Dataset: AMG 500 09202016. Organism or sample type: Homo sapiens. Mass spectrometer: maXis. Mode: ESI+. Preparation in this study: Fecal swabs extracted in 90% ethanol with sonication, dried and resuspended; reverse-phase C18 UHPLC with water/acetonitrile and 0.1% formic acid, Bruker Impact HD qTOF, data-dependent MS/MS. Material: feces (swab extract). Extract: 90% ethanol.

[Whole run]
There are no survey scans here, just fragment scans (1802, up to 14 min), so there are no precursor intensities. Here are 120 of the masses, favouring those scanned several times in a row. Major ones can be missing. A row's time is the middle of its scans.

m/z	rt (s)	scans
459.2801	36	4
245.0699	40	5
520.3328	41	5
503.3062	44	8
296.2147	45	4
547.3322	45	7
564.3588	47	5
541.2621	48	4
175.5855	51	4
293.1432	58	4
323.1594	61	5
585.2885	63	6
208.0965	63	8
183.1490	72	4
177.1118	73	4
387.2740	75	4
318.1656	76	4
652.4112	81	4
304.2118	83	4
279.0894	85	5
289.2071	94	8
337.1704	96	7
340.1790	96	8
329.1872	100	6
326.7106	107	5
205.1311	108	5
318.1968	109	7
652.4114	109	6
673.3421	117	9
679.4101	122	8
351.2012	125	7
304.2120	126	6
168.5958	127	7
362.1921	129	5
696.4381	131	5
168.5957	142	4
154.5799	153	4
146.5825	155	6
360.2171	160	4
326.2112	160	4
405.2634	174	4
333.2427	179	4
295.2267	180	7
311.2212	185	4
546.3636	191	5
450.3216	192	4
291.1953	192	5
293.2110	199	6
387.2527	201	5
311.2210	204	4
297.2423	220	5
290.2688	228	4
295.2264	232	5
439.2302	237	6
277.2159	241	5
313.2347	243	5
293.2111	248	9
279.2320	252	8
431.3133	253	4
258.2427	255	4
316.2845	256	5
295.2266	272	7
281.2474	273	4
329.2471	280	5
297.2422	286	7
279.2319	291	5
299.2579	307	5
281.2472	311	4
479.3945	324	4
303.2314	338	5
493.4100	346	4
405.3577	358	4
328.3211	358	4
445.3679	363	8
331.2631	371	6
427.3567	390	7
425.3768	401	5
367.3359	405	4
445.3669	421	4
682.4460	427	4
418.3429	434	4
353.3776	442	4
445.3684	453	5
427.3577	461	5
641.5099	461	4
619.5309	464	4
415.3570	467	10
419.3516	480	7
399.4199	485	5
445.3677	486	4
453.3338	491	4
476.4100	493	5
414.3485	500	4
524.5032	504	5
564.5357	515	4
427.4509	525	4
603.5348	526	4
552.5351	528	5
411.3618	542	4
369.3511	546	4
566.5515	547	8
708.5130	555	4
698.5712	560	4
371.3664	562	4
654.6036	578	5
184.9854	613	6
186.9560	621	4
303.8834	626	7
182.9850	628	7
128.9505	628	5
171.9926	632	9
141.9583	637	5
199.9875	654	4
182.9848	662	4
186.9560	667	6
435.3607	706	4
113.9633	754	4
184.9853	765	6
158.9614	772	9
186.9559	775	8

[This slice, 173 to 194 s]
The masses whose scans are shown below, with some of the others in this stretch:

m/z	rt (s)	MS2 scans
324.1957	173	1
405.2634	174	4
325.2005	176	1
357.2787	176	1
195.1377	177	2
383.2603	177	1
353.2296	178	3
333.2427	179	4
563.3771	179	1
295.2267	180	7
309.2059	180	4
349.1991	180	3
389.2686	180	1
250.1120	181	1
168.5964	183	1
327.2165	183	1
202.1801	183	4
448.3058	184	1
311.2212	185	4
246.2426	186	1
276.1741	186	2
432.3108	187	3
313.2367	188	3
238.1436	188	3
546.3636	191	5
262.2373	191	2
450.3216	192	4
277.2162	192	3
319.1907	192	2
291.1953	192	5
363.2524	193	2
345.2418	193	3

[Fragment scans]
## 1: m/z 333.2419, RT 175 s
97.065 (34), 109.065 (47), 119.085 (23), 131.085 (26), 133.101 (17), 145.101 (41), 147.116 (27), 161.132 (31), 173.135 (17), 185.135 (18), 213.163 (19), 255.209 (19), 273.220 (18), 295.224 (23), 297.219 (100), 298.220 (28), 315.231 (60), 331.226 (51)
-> Composition C21H33O3+; not identified further. Likely class: Steroids and steroid derivatives.
Possible structures for C21H32O3 [M+H]+ (probability): 12% Alfaxalone, CC(=O)C1CCC2C3CCC4CC(O)CCC4(C)C3C(=O)CC12C; 4% 11alpha-Hydroxy-5beta-pregnane-3,20-dione, CC(=O)C1CCC2C3CCC4CC(=O)CCC4(C)C3C(O)CC12C; 3% CC(=O)C1=CCC2C3CCC4CC(O)CCC4(C)C3C(O)CC12C; 81% none of these

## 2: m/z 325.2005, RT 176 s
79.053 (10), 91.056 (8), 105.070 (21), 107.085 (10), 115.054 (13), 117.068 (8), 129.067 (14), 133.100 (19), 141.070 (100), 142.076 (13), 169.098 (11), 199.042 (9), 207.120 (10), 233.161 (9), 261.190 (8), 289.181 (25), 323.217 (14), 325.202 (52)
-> Fragments: 141.070 C11H9+, 133.100 C10H13+, 115.054 C9H7+, 105.070 C8H9+. Best ion formula, uncertain: C18H29O5+.

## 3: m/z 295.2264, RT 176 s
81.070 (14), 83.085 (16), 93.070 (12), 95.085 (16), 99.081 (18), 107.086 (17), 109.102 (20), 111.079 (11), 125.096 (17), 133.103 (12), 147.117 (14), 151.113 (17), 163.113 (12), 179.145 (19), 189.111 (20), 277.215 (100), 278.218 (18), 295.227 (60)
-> Composition C18H31O3+; not identified further.

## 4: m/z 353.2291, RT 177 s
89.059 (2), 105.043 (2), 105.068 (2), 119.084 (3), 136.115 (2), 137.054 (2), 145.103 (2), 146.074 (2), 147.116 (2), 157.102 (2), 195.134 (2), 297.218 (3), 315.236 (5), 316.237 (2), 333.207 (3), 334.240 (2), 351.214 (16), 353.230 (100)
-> Best ion formula, uncertain: C18H34NaO5+. Another ion of the same compound would help confirm this.

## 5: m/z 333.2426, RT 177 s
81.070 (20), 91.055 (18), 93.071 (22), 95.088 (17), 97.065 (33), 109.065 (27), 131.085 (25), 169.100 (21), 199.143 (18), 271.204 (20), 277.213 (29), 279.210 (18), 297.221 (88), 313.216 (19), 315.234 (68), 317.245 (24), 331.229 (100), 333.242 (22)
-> Composition C21H33O3+; not identified further.

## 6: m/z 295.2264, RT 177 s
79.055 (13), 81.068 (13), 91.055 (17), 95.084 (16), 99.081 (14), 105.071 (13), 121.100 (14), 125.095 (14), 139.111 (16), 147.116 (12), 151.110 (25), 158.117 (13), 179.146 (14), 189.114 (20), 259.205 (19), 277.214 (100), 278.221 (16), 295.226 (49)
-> Assigned product ions: 259.205 C18H27O+, 91.055 C7H7+. Composition C18H31O3+; not identified further.

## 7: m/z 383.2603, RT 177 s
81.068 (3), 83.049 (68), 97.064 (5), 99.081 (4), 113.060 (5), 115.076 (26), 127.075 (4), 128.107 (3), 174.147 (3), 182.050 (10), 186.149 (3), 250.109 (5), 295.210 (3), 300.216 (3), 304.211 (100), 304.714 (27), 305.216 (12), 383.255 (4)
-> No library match. Formula: undetermined. By mass alone: 115.076 C6H11O2+, 113.060 C6H9O2+, 83.049 C5H7O+.

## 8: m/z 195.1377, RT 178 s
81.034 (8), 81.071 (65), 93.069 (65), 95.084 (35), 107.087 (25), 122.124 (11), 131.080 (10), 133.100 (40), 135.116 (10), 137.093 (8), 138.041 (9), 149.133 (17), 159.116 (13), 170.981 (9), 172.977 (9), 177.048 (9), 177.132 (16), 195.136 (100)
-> Composition C12H19O2+; not identified further.

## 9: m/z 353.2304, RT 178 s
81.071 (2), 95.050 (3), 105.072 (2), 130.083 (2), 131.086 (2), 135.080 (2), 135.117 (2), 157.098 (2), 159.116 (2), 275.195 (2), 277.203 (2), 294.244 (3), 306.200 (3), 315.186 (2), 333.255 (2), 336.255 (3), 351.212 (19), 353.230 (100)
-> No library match. Formula: undetermined. By mass alone: 159.116 C12H15+, 135.117 C10H15+, 135.080 C9H11O+, 131.086 C10H11+.

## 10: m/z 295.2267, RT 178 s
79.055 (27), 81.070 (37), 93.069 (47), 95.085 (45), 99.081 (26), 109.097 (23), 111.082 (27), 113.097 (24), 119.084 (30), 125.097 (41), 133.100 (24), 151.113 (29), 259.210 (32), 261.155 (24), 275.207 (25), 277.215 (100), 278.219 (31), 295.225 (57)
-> Assigned product ions: 95.085 C7H11+, 93.069 C7H9+, 81.070 C6H9+. Composition C18H31O3+; not identified further.

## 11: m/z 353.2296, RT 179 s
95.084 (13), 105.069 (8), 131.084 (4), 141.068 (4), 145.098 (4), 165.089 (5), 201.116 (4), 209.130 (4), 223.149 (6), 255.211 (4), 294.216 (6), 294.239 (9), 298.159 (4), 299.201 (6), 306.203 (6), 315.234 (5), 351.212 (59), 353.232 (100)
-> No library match. Formula: undetermined. By mass alone: 105.069 C8H9+.

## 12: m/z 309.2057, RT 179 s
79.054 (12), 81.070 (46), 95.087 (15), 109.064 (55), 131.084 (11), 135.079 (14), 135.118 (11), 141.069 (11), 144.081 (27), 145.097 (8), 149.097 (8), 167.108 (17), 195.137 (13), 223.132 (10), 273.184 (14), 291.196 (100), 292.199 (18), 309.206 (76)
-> Composition C18H29O4+; not identified further.

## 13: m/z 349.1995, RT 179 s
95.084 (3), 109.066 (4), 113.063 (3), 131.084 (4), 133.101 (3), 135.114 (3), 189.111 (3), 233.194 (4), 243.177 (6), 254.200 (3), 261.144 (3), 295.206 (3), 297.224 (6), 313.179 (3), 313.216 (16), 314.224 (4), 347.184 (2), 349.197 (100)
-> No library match. Formula: undetermined. Precursor loses 2 H2O to 313.179. By mass alone: 133.101 C10H13+.

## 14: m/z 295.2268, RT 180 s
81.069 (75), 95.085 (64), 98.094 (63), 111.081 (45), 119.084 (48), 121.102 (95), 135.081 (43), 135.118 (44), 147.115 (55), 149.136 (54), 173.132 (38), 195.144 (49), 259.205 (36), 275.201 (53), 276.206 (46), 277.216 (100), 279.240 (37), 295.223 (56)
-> Composition C18H31O3+; not identified further.

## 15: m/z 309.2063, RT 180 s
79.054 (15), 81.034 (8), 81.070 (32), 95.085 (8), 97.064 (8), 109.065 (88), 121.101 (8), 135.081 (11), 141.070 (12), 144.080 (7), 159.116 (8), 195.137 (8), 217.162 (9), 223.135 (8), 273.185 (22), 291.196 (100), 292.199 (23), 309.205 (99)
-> Composition C18H29O4+; not identified further.

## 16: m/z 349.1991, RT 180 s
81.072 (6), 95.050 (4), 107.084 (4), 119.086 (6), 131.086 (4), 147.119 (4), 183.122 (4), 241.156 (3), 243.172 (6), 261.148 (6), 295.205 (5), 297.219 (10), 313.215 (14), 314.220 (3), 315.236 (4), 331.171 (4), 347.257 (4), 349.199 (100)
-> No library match. Formula: undetermined. By mass alone: 119.086 C9H11+.

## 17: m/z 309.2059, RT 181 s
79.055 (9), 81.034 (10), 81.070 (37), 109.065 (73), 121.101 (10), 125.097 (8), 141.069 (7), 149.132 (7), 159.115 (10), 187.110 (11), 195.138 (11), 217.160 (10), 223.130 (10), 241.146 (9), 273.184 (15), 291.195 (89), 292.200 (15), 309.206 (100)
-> Composition C18H29O4+; not identified further.

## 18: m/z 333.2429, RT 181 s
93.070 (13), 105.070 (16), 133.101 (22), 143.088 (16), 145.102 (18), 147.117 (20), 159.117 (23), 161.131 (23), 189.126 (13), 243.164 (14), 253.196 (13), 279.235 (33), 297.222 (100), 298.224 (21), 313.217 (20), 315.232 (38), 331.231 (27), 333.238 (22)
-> Composition C21H33O3+; not identified further. Likely class: Steroids and steroid derivatives.
Possible structures for C21H32O3 [M+H]+ (probability): 10% Alfaxalone, CC(=O)C1CCC2C3CCC4CC(O)CCC4(C)C3C(=O)CC12C; 9% 5beta-dihydrodeoxycorticosterone, CC12CCC(=O)CC1CCC1C2CCC2(C)C(C(=O)CO)CCC12; 9% 17alpha-hydroxypregnenolone, CC(=O)C1(O)CCC2C3CC=C4CC(O)CCC4(C)C3CCC21C; 72% none of these

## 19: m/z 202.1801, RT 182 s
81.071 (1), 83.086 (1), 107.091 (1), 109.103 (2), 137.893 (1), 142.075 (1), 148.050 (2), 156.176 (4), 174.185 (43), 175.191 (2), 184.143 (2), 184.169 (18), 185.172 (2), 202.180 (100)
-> C11H24NO2+; most likely C11H23NO2 as [M+H]+. No structure assigned. This scan alone may not settle the call.

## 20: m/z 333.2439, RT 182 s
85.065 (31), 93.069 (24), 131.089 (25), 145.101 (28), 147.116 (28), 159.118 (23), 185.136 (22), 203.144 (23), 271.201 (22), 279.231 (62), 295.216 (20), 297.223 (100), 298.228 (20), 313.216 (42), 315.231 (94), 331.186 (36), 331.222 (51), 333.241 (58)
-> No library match. Formula: undetermined. Precursor loses 2 H2O to 297.223. By mass alone: 145.101 C11H13+, 93.069 C7H9+.

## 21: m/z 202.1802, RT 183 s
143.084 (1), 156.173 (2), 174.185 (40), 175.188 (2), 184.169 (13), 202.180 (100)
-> C11H24NO2+; most likely C11H23NO2 as [M+H]+. No structure assigned.
Possible structures for C11H23NO2 [M+H]+ (probability): 18% CCCCCCCCN(C=O)CCO (in silico); 82% none of these

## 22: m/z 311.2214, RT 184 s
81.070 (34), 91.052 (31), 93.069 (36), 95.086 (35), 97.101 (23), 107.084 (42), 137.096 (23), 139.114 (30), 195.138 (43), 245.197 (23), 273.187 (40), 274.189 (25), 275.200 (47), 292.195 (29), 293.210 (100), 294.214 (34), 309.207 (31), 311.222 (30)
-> Assigned ions: 293.210 C18H29O3+, 275.200 C18H27O2+. Composition C18H31O4+; not identified further.

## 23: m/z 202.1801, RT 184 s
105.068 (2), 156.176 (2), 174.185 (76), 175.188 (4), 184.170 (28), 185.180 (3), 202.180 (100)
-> C11H24NO2+; most likely C11H23NO2 as [M+H]+. No structure assigned. This scan alone may not settle the call.
Possible structures for C11H23NO2 [M+H]+ (probability): 27% 11-aminoundecanoicacid, NCCCCCCCCCCC(=O)O; 73% none of these

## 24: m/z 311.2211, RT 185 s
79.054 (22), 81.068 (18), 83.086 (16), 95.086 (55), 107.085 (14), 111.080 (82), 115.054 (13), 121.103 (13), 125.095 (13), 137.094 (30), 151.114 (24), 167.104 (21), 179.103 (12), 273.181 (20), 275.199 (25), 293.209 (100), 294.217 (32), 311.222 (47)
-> Composition C18H31O4+; not identified further.

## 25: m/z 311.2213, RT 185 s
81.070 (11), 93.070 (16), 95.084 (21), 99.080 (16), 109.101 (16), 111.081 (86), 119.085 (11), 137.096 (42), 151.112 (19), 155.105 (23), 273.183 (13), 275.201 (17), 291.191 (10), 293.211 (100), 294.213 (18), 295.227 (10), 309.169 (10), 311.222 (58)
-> C18H31O4+; most likely C18H30O4 as [M+H]+. No structure assigned.

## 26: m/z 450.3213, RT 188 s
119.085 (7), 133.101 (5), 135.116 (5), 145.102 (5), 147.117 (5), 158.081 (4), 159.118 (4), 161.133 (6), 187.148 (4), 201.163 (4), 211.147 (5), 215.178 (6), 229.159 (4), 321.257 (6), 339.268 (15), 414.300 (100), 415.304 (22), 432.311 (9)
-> Glycoursodeoxycholic acid, CC(CCC(=O)NCC(=O)O)C1CCC2C3C(O)CC4CC(O)CCC4(C)C3CCC12C or a close isomer (C26H43NO5, [M+H]+). Likely class: Steroids and steroid derivatives.

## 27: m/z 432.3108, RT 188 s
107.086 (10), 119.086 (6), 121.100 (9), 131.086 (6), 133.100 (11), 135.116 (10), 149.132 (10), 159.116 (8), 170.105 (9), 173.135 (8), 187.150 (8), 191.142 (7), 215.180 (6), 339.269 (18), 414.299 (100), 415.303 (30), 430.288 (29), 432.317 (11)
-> Comes out with scan 26, and the two masses fit one molecule, C26H43NO5, as [M+H]+ there and [M+H-H2O]+ here. That would make the ion C26H42NO4+.

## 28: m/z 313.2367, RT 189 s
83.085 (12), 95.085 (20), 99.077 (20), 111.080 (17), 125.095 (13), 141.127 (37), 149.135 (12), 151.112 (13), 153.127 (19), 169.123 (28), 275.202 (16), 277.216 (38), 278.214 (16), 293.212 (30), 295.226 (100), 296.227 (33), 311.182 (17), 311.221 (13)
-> Assigned product ions: 295.226 C18H31O3+, 277.216 C18H29O2+, 169.123 C10H17O2+, 153.127 C10H17O+, 141.127 C9H17O+, 95.085 C7H11+. Composition C18H33O4+; not identified further.

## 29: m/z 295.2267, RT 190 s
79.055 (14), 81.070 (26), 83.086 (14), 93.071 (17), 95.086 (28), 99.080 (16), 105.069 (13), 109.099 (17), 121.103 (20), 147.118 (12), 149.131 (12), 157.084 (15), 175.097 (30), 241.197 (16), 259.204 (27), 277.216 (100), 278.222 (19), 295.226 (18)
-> Composition C18H31O3+; not identified further.

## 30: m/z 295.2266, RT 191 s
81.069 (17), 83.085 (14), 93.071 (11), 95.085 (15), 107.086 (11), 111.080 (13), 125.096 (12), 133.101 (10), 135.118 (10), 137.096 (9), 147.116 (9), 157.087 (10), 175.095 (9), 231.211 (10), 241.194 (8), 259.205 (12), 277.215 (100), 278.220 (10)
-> Composition C18H31O3+; not identified further.

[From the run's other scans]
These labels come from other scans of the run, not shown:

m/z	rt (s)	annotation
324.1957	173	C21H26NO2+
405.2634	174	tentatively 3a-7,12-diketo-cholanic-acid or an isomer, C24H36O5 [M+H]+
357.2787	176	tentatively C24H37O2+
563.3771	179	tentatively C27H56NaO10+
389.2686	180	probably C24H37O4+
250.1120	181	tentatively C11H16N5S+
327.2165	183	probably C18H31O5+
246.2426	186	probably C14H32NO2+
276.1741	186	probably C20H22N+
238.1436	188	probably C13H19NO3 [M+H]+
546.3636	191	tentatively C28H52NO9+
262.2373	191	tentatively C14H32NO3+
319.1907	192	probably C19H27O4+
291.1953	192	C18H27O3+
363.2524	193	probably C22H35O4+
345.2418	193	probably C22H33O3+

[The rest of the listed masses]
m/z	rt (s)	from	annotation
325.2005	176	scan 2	tentatively C18H29O5+
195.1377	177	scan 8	probably C12H19O2+
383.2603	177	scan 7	not assigned
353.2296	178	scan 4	tentatively C18H34NaO5+
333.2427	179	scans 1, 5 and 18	C21H33O3+
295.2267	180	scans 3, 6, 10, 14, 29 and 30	C18H31O3+
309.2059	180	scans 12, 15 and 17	C18H29O4+
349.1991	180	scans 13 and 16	not assigned
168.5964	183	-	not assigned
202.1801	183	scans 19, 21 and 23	probably C11H23NO2 [M+H]+
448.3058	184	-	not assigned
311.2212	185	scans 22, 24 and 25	probably C18H30O4 [M+H]+
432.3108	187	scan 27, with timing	probably [M+H-H2O]+ of the molecule that gives 450.3216 (Glycoursodeoxycholic acid or an isomer)
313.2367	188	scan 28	C18H33O4+
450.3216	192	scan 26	Glycoursodeoxycholic acid or an isomer, C26H43NO5 [M+H]+
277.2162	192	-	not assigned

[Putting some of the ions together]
- At 192 s, 2 masses probably come from one molecule, Glycoursodeoxycholic acid or an isomer (C26H43NO5): 450.3216 [M+H]+ and 432.3108 [M+H-H2O]+.